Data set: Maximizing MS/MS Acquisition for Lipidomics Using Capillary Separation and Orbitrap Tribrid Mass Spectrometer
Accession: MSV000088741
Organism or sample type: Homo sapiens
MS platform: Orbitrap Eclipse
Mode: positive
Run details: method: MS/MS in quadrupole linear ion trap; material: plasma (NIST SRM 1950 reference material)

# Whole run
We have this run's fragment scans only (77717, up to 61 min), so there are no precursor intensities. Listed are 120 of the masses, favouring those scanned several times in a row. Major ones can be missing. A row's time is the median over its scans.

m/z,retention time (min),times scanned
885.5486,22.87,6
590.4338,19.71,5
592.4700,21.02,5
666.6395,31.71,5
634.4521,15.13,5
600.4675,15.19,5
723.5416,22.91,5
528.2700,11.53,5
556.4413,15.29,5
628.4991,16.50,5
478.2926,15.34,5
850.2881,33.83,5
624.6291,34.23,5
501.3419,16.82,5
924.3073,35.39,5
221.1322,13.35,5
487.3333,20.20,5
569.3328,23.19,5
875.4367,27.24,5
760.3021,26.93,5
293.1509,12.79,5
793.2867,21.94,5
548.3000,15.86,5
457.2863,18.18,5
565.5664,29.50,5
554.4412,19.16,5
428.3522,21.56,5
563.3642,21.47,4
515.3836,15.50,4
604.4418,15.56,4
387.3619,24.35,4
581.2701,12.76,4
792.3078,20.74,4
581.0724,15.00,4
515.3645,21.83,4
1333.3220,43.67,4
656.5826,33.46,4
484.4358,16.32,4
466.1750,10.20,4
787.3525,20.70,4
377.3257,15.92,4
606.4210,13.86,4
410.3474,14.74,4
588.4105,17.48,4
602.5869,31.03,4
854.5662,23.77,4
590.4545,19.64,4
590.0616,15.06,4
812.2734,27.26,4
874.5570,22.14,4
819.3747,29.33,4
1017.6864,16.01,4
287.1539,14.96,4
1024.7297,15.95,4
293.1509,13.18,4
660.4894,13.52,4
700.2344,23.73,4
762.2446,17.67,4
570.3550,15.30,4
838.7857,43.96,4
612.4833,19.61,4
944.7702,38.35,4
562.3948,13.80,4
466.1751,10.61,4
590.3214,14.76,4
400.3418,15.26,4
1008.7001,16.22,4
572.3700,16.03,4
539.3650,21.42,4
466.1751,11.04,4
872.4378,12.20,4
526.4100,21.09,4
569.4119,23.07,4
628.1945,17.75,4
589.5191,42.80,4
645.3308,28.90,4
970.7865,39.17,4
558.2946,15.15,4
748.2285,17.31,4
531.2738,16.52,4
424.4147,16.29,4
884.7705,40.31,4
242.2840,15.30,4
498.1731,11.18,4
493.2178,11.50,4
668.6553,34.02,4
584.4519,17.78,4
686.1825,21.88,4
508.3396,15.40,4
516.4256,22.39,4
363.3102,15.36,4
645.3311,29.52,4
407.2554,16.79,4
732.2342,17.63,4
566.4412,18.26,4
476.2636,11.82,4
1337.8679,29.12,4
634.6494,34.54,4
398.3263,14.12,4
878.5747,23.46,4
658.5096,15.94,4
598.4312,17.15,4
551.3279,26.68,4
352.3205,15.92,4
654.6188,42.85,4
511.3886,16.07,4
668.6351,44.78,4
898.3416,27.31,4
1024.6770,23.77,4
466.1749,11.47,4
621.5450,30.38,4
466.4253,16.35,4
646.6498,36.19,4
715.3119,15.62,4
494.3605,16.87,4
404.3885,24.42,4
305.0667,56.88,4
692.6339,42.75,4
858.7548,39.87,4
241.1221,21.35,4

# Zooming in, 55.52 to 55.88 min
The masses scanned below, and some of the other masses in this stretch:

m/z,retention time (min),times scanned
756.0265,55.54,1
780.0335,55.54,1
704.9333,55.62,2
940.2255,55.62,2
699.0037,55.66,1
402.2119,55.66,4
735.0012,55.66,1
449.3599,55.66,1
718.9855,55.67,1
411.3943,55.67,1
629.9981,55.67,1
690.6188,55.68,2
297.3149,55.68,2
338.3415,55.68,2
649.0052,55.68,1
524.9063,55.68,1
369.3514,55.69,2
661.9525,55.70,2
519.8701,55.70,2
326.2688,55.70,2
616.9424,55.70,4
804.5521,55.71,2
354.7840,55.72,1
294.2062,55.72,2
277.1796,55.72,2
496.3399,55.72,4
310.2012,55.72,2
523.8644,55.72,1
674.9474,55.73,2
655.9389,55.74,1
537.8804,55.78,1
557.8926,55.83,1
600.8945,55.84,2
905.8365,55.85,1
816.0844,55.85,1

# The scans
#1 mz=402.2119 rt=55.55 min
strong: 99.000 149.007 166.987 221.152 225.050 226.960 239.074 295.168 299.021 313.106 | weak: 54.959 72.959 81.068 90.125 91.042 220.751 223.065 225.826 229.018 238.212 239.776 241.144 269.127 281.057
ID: Likely siloxane background ion. A better scan would help confirm this.

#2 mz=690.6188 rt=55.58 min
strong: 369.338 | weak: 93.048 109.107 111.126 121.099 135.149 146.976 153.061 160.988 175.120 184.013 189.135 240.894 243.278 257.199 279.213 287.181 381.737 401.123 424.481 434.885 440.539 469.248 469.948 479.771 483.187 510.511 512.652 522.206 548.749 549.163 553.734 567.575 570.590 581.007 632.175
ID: Best ion formula, uncertain: C47H80NO2+. Likely class: Steroids and steroid derivatives. A better scan would help confirm this.
Assigned peaks:
369.338 C26H43N+•

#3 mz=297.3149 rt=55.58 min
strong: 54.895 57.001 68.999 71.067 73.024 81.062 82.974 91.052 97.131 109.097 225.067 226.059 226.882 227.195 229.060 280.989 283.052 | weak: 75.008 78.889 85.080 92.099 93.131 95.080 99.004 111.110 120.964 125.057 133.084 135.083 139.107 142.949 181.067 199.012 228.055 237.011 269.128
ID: No annotation.

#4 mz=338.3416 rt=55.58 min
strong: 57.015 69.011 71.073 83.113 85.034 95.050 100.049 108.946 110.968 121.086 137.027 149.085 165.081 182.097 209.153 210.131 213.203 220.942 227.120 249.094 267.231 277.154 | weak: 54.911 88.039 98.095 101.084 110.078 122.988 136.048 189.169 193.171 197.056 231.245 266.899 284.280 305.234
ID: No annotation.

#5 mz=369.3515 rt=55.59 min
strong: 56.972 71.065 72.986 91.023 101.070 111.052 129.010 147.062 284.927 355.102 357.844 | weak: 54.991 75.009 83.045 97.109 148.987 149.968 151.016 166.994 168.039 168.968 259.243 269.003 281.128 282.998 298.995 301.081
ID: Best ion formula, uncertain: C27H45+. May be an in-source fragment. Some main peaks are unassigned, so the spectrum may be mixed.

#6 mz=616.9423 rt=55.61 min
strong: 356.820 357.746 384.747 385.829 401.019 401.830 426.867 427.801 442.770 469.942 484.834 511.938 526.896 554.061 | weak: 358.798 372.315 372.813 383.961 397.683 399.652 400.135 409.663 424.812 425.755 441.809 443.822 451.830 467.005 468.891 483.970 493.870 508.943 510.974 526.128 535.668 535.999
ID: Likely inorganic or metal-containing ion.

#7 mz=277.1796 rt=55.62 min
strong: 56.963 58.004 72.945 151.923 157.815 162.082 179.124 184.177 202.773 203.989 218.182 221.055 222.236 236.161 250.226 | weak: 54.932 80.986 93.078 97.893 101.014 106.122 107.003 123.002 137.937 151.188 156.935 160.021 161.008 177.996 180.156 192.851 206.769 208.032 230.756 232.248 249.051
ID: Best ion formula, uncertain: C17H25O3+. This ion alone may not settle the call. Some main peaks are unassigned, so the spectrum may be mixed.

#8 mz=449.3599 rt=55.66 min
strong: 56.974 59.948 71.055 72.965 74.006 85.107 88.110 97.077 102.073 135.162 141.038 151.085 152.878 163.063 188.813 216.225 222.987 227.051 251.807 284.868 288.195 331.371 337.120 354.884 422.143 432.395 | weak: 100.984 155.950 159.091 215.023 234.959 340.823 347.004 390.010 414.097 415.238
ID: Best ion formula, uncertain: C26H50NaO4+. This ion alone may not settle the call. Some main peaks are unassigned, so the spectrum may be mixed.

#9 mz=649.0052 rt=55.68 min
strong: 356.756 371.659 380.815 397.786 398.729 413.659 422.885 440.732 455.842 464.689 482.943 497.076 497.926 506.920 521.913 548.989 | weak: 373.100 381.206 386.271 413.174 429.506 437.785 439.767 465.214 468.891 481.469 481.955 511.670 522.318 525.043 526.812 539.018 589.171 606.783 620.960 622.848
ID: Likely inorganic or metal-containing ion.

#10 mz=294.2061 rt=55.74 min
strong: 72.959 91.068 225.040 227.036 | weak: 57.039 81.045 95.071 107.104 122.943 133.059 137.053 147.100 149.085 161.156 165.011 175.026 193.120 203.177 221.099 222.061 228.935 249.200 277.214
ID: Best ion formula, uncertain: C17H28NO3+. Some main peaks are unassigned, so the spectrum may be mixed.

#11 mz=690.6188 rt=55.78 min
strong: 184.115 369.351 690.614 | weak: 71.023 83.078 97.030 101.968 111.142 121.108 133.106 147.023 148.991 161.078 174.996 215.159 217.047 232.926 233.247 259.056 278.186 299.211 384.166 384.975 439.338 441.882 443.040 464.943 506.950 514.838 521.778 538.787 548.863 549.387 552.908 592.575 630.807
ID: [M+NH4]+ of CE 20:4, C47H76O2 (rule-based lipid annotation).
Assigned peaks:
690.614 C47H80NO2+ (precursor)
369.351 C27H45+

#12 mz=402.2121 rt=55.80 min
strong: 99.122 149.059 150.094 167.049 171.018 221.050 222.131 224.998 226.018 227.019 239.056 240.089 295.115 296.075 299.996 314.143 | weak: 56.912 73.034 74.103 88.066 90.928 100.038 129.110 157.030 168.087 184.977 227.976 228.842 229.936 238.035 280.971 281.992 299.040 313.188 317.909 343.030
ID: Best ion formula, uncertain: C19H32NO8+. A better scan would help confirm this. Some main peaks are unassigned, so the spectrum may be mixed.

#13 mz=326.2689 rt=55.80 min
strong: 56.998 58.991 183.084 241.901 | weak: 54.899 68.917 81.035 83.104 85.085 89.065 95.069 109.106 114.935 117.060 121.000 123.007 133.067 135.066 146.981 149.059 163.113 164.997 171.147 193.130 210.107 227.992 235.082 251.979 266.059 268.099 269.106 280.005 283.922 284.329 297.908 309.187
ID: Best ion formula, uncertain: C19H36NO3+. Some main peaks are unassigned, so the spectrum may be mixed.

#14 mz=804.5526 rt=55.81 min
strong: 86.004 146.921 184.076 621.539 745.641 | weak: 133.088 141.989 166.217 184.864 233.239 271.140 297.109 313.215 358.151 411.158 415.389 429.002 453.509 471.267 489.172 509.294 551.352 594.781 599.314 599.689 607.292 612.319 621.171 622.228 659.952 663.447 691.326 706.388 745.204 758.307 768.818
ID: Tentatively the lipid PC 38:7 (C46H78NO8P, [M+H]+).
Assigned peaks:
313.215 C21H29O2+
184.076 C12H10NO+

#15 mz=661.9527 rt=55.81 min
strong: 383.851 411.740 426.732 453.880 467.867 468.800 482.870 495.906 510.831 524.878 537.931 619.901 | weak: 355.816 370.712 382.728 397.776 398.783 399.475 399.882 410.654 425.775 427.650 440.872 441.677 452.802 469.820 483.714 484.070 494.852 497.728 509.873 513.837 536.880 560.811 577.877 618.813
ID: Likely inorganic or metal-containing ion.

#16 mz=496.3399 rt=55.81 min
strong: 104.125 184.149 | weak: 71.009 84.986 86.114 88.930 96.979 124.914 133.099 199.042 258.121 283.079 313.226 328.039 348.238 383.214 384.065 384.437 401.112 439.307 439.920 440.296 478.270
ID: Composition C24H51NO7P+; not identified further. A better scan would help confirm this. Some main peaks are unassigned, so the spectrum may be mixed.

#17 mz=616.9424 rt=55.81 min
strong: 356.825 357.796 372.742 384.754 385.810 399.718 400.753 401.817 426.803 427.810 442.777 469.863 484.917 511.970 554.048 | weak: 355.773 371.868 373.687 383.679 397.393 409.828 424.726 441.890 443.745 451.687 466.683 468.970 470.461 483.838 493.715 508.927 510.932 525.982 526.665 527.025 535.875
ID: Likely inorganic or metal-containing ion.

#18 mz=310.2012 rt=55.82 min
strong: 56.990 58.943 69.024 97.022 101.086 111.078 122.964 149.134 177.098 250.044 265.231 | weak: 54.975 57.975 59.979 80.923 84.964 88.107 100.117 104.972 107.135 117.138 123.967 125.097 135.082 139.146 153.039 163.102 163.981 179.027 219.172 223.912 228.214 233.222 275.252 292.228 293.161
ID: Best ion formula, uncertain: C17H28NO4+. Some main peaks are unassigned, so the spectrum may be mixed.

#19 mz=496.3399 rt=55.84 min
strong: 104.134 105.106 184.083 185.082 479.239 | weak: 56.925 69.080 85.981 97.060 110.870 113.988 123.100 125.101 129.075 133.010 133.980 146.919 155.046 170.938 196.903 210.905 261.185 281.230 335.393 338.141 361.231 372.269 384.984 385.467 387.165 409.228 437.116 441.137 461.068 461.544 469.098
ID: Composition C24H51NO7P+; not identified further. A better scan would help confirm this. Some main peaks are unassigned, so the spectrum may be mixed.

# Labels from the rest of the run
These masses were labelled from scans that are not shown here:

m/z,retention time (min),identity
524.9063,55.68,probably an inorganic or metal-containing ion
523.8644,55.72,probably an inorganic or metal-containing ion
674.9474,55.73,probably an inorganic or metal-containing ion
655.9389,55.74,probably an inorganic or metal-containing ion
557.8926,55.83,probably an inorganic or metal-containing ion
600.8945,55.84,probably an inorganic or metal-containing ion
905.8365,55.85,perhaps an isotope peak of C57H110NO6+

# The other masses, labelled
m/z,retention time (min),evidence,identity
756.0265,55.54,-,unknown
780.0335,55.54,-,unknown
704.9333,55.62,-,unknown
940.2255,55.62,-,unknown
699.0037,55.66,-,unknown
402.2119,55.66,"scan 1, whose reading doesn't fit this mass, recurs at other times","unknown (perhaps background, or a peak's tail)"
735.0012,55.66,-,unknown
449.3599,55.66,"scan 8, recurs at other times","tentatively C26H50NaO4+ (the spectrum may be mixed) (perhaps background, or a peak's tail)"
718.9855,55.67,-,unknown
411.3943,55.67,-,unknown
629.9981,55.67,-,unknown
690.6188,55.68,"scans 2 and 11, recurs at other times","CE 20:4, C47H76O2 [M+NH4]+ (perhaps background, or a peak's tail)"
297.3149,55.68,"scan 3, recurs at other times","unknown (perhaps background, or a peak's tail)"
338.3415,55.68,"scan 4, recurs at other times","unknown (perhaps background, or a peak's tail)"
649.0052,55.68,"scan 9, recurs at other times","probably an inorganic or metal-containing ion (perhaps background, or a peak's tail)"
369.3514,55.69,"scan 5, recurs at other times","tentatively C27H45+ (the spectrum may be mixed) (perhaps background, or a peak's tail)"
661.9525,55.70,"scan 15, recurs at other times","probably an inorganic or metal-containing ion (perhaps background, or a peak's tail)"
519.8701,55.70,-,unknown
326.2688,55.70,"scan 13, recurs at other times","tentatively C19H36NO3+ (the spectrum may be mixed) (perhaps background, or a peak's tail)"
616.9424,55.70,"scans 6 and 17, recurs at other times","probably an inorganic or metal-containing ion (perhaps background, or a peak's tail)"
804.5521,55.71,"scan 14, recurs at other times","tentatively PC 38:7, C46H78NO8P [M+H]+ (perhaps background, or a peak's tail)"
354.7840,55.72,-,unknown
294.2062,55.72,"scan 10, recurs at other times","tentatively C17H28NO3+ (the spectrum may be mixed) (perhaps background, or a peak's tail)"
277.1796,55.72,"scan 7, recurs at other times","tentatively C17H25O3+ (the spectrum may be mixed) (perhaps background, or a peak's tail)"
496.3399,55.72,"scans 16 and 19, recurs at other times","probably C24H51NO7P+ (the spectrum may be mixed) (perhaps background, or a peak's tail)"
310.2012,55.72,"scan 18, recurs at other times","tentatively C17H28NO4+ (the spectrum may be mixed) (perhaps background, or a peak's tail)"
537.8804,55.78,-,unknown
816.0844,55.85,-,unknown